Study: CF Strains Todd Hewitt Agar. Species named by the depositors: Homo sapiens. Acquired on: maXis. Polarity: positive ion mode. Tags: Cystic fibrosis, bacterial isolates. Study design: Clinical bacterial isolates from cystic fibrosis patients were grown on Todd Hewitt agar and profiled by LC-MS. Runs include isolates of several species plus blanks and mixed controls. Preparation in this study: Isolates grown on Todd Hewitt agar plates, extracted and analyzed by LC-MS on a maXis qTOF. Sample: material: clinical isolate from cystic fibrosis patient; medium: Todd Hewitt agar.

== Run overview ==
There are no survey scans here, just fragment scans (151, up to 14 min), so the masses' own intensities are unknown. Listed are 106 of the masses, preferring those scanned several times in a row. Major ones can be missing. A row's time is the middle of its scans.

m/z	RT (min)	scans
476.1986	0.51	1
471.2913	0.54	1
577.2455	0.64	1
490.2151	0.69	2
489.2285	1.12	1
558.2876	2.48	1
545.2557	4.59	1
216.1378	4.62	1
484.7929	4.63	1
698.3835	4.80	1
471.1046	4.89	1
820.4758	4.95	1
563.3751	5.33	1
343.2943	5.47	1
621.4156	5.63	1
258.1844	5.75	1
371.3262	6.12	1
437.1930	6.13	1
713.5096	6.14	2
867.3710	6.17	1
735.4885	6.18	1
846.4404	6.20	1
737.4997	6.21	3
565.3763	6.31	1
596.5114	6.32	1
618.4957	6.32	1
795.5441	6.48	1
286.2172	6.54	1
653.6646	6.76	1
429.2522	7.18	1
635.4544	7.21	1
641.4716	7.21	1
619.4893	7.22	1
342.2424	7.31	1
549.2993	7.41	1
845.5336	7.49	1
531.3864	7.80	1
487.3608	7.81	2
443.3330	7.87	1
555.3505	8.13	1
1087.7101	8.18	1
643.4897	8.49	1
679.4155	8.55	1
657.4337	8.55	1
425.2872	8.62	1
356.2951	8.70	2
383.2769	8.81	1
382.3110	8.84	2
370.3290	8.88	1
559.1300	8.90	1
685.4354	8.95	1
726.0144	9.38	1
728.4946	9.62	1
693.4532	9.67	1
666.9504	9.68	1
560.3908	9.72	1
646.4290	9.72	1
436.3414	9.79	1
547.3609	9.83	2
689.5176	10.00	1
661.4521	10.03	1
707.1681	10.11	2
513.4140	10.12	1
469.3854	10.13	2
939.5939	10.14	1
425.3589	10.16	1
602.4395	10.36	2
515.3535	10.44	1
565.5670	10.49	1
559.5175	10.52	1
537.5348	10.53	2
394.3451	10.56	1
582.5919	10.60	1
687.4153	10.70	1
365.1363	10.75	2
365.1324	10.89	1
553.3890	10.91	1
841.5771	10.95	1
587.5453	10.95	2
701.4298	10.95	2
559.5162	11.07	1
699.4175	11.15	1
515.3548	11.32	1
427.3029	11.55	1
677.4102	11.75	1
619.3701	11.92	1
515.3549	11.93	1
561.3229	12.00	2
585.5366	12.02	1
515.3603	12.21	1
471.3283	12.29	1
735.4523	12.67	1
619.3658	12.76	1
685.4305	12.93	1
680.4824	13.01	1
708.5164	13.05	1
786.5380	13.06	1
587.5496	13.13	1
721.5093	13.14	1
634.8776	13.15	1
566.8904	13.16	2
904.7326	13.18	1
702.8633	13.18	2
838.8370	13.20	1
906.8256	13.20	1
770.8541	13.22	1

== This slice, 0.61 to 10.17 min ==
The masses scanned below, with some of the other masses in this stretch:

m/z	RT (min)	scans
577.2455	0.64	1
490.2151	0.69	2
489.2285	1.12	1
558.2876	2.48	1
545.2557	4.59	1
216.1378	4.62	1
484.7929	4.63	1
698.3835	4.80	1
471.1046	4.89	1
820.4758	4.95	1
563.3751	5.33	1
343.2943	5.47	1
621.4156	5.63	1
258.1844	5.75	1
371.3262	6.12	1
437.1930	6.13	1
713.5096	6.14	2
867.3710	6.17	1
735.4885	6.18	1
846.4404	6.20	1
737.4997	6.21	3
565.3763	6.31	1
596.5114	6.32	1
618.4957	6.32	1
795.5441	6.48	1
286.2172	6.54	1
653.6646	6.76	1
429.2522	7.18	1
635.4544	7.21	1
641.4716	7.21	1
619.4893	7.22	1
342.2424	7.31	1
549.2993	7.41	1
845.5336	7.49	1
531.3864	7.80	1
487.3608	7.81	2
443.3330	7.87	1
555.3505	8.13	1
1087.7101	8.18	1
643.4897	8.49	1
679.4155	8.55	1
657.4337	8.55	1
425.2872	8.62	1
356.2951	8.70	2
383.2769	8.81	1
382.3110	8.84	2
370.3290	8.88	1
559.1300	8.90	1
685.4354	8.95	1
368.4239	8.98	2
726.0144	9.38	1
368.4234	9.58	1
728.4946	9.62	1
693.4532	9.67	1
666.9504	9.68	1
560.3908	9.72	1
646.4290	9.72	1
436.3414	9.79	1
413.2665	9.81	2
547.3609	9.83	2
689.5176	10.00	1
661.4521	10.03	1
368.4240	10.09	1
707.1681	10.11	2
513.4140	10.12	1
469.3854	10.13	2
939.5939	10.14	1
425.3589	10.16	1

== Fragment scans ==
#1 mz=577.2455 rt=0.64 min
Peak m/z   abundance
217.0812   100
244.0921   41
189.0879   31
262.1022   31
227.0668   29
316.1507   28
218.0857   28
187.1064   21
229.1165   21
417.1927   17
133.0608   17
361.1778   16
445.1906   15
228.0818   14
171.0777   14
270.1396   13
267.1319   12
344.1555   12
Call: Likely formula C22H36N6O12 ([M+H]+, ion C22H37N6O12+). (p = 0.88). Likely class: Carboxylic acids and derivatives.
Annotated peaks: 133.0608 = C4H9N2O3+ | 187.1064 = C8H15N2O3+ | 229.1165 = C10H17N2O4+ | 244.0921 = C9H14N3O5+ | 262.1022 = C9H16N3O6+ | 267.1319 = C13H19N2O4+ | 270.1396 = C7H20N5O6+ | 361.1778 = C12H29N2O10+

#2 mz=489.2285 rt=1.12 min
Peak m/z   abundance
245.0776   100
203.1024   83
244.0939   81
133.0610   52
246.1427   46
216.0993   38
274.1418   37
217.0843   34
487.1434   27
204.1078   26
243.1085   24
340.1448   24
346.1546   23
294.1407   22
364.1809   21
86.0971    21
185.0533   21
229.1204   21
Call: By mass alone: 86.0971 C5H12N+. No confident formula. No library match.

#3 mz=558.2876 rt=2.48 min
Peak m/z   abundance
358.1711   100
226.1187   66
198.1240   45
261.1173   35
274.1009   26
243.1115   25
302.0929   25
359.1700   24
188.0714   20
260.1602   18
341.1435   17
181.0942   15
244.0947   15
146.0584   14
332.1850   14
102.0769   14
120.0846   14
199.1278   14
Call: Best ion formula, uncertain: C23H40N7O9+. A better scan would help confirm this. (p = 0.52).
Annotated peaks: 188.0714 = C11H10NO2+ | 198.1240 = C9H16N3O2+ | 226.1187 = C10H16N3O3+ | 243.1115 = C14H15N2O2+ | 261.1173 = C9H17N4O5+ | 341.1435 = C14H21N4O6+ | 358.1711 = C14H24N5O6+ | 359.1700 = C17H27O8+
Chance of each structure for C23H39N7O9 [M+H]+: CC(C)CC(NC(=O)C(N)CO)C(=O)N1CCCC1C(=O)NC(CCC(N)=O)C(=O)NC(CC(N)=O)C(=O)O 0.07 | CCC(C)C(NC(=O)C(N)CO)C(=O)N1CCCC1C(=O)NC(CCC(N)=O)C(=O)NC(CC(N)=O)C(=O)O (in silico) 0.04 | something else 0.89

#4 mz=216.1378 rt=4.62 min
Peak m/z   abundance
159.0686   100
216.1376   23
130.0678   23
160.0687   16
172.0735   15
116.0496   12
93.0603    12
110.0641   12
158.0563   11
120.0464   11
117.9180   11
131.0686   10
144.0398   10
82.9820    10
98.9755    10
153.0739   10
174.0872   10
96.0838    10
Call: Likely formula C14H17NO ([M+H]+, ion C14H18NO+).

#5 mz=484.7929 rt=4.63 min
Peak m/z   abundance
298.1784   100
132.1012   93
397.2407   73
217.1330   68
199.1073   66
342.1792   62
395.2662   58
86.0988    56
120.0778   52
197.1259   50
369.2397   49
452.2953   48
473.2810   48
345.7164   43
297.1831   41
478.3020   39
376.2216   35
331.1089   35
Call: No confident formula. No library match.

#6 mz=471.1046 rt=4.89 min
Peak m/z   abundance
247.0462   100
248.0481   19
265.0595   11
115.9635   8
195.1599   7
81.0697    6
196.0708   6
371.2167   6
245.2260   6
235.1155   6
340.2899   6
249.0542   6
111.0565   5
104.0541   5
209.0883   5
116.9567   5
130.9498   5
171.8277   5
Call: By mass alone: 81.0697 C6H9+. Formula candidates: C23H23N2O5S2+, score 0.09. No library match.

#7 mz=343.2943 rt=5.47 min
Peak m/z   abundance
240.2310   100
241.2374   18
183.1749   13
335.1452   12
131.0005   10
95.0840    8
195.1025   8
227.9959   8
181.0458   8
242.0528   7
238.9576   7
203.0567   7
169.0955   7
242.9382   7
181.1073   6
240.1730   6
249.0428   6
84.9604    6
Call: Best ion formula, uncertain: C19H39N2O3+. (p = 0.90). Likely class: Carboxylic acids and derivatives.
Annotated peaks: 95.0840 = C7H11+ | 169.0955 = C8H13N2O2+ | 183.1749 = C12H23O+ | 240.2310 = C15H30NO+

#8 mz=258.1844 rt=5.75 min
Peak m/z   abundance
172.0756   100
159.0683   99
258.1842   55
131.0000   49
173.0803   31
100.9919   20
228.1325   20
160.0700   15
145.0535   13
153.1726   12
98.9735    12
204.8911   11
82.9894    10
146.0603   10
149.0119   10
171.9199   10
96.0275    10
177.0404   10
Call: Likely formula C17H23NO ([M+H]+, ion C17H24NO+).

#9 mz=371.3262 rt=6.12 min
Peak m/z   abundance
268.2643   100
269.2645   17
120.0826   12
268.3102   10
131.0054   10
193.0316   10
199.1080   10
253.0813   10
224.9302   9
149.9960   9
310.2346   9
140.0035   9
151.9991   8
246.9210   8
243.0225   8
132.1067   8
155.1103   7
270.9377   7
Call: Best ion formula, uncertain: C21H43N2O3+. (p = 0.60).
Annotated peaks: 268.2643 = C17H34NO+

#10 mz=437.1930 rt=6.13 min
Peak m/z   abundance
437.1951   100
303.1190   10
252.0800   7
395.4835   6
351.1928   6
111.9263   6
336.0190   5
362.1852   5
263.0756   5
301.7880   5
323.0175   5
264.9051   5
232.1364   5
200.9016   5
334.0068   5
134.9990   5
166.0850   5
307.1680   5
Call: Ion formula C24H30NaO6+; adduct and structure open. This ion alone may not settle the call.

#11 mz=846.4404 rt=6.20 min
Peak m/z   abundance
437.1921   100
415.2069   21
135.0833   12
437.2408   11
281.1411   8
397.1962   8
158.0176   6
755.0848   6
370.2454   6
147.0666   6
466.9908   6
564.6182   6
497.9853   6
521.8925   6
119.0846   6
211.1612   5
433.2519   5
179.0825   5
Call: Best ion formula, uncertain: C48H64NO12+. This ion alone may not settle the call. (p = 0.68).
Annotated peaks: 119.0846 = C9H11+ | 370.2454 = C16H36NO8+ | 397.1962 = C31H25+ | 433.2519 = C32H33O+

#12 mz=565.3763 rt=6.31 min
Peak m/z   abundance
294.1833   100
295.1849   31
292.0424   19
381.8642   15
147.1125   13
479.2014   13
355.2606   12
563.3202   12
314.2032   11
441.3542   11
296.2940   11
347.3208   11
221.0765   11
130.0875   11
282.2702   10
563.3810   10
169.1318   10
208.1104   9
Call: Ion formula C36H50N2NaO2+; adduct and structure open. A better scan would help confirm this.

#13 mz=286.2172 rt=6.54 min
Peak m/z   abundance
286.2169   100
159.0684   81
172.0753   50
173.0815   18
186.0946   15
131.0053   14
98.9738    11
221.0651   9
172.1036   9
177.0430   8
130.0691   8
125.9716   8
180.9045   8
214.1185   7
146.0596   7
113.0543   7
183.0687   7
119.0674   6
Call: Likely formula C19H27NO ([M+H]+, ion C19H28NO+). (p = 0.83). Likely class: Quinolines and derivatives.
Annotated peaks: 146.0596 = C9H8NO+ | 172.0753 = C11H10NO+ | 286.2169 = C19H28NO+ precursor
Chance of each structure for C19H27NO [M+H]+: 2-Decyl-1H-quinolin-4-one, CCCCCCCCCCc1cc(=O)c2ccccc2[nH]1 0.37 | something else 0.63

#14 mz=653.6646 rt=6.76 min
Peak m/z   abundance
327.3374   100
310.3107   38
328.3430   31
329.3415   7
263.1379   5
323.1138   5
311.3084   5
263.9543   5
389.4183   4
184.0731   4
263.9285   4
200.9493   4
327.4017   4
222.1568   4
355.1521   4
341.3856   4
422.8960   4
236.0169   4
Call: Likely formula C20H42N2O ([2M+H]+, ion C40H85N4O2+). This ion alone may not settle the call. (p = 0.71).
Annotated peaks: 310.3107 = C20H40NO+ | 327.3374 = C20H43N2O+ | 341.3856 = C22H49N2+

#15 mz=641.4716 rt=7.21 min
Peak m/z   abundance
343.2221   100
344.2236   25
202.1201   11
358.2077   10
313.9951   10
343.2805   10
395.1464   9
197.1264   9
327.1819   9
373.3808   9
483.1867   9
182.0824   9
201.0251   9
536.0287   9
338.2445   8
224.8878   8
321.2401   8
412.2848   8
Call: Best ion formula, uncertain: C38H66NaO6+.
Annotated peaks: 327.1819 = C17H27O6+ | 343.2221 = C20H32NaO3+ | 343.2805 = C20H39O4+

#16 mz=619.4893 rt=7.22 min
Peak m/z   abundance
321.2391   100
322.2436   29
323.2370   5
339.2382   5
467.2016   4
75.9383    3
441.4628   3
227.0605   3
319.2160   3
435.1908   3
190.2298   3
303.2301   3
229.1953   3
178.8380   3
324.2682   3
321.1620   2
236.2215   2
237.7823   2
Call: Best ion formula, uncertain: C36H68NaO6+. A better scan would help confirm this. (p = 0.80).
Annotated peaks: 323.2370 = C23H31O+

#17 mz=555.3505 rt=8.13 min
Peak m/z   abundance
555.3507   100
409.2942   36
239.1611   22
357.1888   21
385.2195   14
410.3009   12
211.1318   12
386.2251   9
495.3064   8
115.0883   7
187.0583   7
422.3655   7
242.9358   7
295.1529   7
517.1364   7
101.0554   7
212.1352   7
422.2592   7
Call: Best ion formula, uncertain: C28H52NaO9+. A better scan would help confirm this.

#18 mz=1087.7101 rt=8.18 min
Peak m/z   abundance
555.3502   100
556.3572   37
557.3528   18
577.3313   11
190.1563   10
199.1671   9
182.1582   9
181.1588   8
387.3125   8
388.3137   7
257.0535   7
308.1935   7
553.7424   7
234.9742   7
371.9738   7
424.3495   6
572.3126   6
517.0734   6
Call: Best ion formula, uncertain: C56H104NaO18+. A better scan would help confirm this. Some main peaks are unassigned, so the spectrum may be mixed.

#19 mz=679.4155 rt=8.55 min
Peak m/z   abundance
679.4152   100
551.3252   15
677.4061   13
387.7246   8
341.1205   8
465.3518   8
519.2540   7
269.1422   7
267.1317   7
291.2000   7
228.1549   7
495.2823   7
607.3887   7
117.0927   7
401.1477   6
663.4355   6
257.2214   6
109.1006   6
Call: Best ion formula, uncertain: C39H60NaO8+. This ion alone may not settle the call.

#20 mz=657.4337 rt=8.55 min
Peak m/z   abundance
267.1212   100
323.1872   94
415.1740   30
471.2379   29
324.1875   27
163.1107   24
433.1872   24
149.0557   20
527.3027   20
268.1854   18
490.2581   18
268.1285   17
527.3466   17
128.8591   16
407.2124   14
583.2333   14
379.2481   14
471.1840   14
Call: Best ion formula, uncertain: C39H61O8+. A better scan would help confirm this.

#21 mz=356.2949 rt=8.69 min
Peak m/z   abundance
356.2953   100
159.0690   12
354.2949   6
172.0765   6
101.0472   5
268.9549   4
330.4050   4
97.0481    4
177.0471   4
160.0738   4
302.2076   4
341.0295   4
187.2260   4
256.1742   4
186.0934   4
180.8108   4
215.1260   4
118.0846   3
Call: Best ion formula, uncertain: C24H38NO+. A better scan would help confirm this.

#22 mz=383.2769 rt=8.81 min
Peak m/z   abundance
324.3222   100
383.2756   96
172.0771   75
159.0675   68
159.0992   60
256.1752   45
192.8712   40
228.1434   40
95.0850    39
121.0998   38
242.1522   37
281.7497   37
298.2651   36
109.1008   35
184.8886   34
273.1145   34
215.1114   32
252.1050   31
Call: By mass alone: 109.1008 C8H13+, 95.0850 C7H11+. No confident formula. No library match.

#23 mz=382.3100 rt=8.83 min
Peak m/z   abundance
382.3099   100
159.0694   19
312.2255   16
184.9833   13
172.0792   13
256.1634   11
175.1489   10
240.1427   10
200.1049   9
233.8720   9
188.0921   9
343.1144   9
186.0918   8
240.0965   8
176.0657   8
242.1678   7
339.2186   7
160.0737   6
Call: Best ion formula, uncertain: C26H40NO+.

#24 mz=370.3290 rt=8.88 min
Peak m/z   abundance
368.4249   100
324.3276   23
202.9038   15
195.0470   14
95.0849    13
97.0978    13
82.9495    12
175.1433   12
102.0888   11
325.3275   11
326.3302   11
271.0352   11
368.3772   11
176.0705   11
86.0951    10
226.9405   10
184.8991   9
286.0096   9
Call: Best ion formula, uncertain: C22H44NO3+. A better scan would help confirm this. Some main peaks are unassigned, so the spectrum may be mixed.

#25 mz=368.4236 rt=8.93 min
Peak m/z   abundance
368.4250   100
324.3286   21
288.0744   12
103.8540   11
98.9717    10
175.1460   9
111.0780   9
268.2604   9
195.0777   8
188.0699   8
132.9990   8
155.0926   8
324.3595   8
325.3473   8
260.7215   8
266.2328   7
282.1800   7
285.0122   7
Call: Best ion formula, uncertain: C25H54N+. A better scan would help confirm this.

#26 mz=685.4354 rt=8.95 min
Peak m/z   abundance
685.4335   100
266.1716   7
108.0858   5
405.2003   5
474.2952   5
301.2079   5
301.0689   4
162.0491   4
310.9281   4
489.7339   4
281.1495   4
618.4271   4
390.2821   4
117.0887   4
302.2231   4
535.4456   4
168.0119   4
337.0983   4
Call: Ion formula C42H63NaO4P+; adduct and structure open. This ion alone may not settle the call.

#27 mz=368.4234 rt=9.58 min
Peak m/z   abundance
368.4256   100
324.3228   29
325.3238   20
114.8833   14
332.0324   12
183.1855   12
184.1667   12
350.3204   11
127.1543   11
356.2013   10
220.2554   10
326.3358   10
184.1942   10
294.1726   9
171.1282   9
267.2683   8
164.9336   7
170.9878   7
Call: Best ion formula, uncertain: C25H54N+. A better scan would help confirm this. Some main peaks are unassigned, so the spectrum may be mixed.

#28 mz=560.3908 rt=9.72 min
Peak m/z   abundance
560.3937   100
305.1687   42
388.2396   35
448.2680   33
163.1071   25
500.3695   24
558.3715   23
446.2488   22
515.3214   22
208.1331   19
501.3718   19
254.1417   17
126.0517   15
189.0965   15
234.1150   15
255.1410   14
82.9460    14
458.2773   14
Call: Best ion formula, uncertain: C31H55NNaO6+. A better scan would help confirm this.

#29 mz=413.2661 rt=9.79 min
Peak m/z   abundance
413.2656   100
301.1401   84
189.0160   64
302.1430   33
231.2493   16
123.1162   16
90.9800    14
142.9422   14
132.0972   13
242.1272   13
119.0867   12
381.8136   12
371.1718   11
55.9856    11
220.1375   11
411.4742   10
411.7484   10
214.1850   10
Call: Tentatively Dioctyl Phthalate, CCCCCCCCOC(=O)c1ccccc1C(=O)OCCCCCCCC or a related isomer (C24H38O4, [M+Na]+).

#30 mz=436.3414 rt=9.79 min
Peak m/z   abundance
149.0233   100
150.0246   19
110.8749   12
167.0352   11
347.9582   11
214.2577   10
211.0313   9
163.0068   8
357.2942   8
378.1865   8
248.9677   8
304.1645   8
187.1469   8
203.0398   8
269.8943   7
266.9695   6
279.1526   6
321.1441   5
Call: Best ion formula, uncertain: C26H46NO4+. (p = 0.81). Likely class: Benzene and substituted derivatives.
Annotated peaks: 149.0233 = C8H5O3+ | 187.1469 = C14H19+
Chance of each structure for C26H42O4 [M+NH4]+: Dinonyl phthalate, CCCCCCCCCOC(=O)c1ccccc1C(=O)OCCCCCCCCC 0.14 | 2-octadecoxycarbonylbenzoic acid, CCCCCCCCCCCCCCCCCCOC(=O)c1ccccc1C(=O)O 0.06 | Octyl decyl phthalate, CCCCCCCCCCOC(=O)c1ccccc1C(=O)OCCCCCCCC 0.06 | bis(2-ethylheptyl) benzene-1,2-dicarboxylate, CCCCCC(CC)COC(=O)c1ccccc1C(=O)OCC(CC)CCCCC 0.06 | something else 0.68

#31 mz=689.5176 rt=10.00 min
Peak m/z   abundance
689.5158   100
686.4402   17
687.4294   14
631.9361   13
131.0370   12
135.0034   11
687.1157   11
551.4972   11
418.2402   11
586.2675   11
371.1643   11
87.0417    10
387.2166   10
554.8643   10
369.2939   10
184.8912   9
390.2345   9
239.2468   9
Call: Best ion formula, uncertain: C38H74O8P+. A better scan would help confirm this.

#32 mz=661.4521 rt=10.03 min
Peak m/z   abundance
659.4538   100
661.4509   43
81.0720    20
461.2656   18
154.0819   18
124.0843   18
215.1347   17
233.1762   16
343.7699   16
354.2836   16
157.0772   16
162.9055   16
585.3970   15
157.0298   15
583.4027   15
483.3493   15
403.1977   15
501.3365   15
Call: Precursor loses C6H6 to 583.4027. No confident formula. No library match.

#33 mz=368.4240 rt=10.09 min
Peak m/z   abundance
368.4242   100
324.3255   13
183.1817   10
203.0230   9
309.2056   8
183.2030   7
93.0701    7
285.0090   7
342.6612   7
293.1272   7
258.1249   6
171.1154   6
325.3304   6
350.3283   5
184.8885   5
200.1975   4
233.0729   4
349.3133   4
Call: Best ion formula, uncertain: C25H54N+. A better scan would help confirm this.

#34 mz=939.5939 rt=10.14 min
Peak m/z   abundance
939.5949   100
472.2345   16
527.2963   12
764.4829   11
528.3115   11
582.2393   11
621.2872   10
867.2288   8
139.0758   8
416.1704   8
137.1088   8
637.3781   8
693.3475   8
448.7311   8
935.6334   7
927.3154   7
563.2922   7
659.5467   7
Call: Best ion formula, uncertain: C56H84NaO10+. This ion alone may not settle the call.

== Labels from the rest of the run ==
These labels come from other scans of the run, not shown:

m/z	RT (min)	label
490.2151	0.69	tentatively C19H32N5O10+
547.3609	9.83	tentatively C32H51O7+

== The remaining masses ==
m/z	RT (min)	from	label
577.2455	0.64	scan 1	probably C22H36N6O12 [M+H]+
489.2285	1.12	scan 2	unlabelled
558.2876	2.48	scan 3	tentatively C23H40N7O9+
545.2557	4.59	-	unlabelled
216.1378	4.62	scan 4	probably C14H17NO [M+H]+
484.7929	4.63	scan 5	unlabelled
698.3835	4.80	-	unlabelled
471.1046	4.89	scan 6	unlabelled
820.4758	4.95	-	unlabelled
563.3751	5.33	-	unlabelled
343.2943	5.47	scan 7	tentatively C19H39N2O3+
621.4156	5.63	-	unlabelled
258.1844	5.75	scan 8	probably C17H23NO [M+H]+
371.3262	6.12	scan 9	tentatively C21H43N2O3+
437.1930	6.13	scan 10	probably C24H30NaO6+
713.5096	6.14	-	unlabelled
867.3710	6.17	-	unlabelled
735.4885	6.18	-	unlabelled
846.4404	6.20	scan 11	tentatively C48H64NO12+
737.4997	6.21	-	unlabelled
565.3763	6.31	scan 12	probably C36H50N2NaO2+
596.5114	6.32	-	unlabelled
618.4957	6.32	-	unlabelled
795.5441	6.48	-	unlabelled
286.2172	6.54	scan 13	probably C19H27NO [M+H]+
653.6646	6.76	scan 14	probably C20H42N2O [2M+H]+
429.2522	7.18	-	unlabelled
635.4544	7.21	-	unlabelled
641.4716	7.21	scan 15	tentatively C38H66NaO6+
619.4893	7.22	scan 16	tentatively C36H68NaO6+
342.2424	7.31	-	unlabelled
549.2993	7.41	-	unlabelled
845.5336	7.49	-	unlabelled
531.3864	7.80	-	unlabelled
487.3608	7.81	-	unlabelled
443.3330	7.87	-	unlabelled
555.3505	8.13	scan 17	tentatively C28H52NaO9+
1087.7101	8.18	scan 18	tentatively C56H104NaO18+ (the spectrum may be mixed)
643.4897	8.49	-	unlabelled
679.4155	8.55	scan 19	tentatively C39H60NaO8+
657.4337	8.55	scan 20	tentatively C39H61O8+
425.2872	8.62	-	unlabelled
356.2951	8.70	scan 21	tentatively C24H38NO+
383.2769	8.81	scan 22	unlabelled
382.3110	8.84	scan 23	tentatively C26H40NO+
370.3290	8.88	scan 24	tentatively C22H44NO3+ (the spectrum may be mixed)
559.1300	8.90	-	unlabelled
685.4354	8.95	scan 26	probably C42H63NaO4P+
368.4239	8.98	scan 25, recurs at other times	tentatively C25H54N+ (perhaps background, or a peak's tail)
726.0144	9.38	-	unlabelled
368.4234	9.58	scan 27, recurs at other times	tentatively C25H54N+ (the spectrum may be mixed) (perhaps background, or a peak's tail)
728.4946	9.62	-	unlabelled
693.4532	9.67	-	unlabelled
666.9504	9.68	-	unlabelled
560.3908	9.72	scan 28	tentatively C31H55NNaO6+
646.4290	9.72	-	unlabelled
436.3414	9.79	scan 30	tentatively C26H46NO4+
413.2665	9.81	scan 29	tentatively Dioctyl Phthalate or an isomer, C24H38O4 [M+Na]+, usually a lab contaminant
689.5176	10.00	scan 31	tentatively C38H74O8P+
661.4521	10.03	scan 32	unlabelled
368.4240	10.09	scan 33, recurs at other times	tentatively C25H54N+ (perhaps background, or a peak's tail)
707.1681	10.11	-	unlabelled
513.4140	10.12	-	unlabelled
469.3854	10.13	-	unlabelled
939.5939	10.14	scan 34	tentatively C56H84NaO10+
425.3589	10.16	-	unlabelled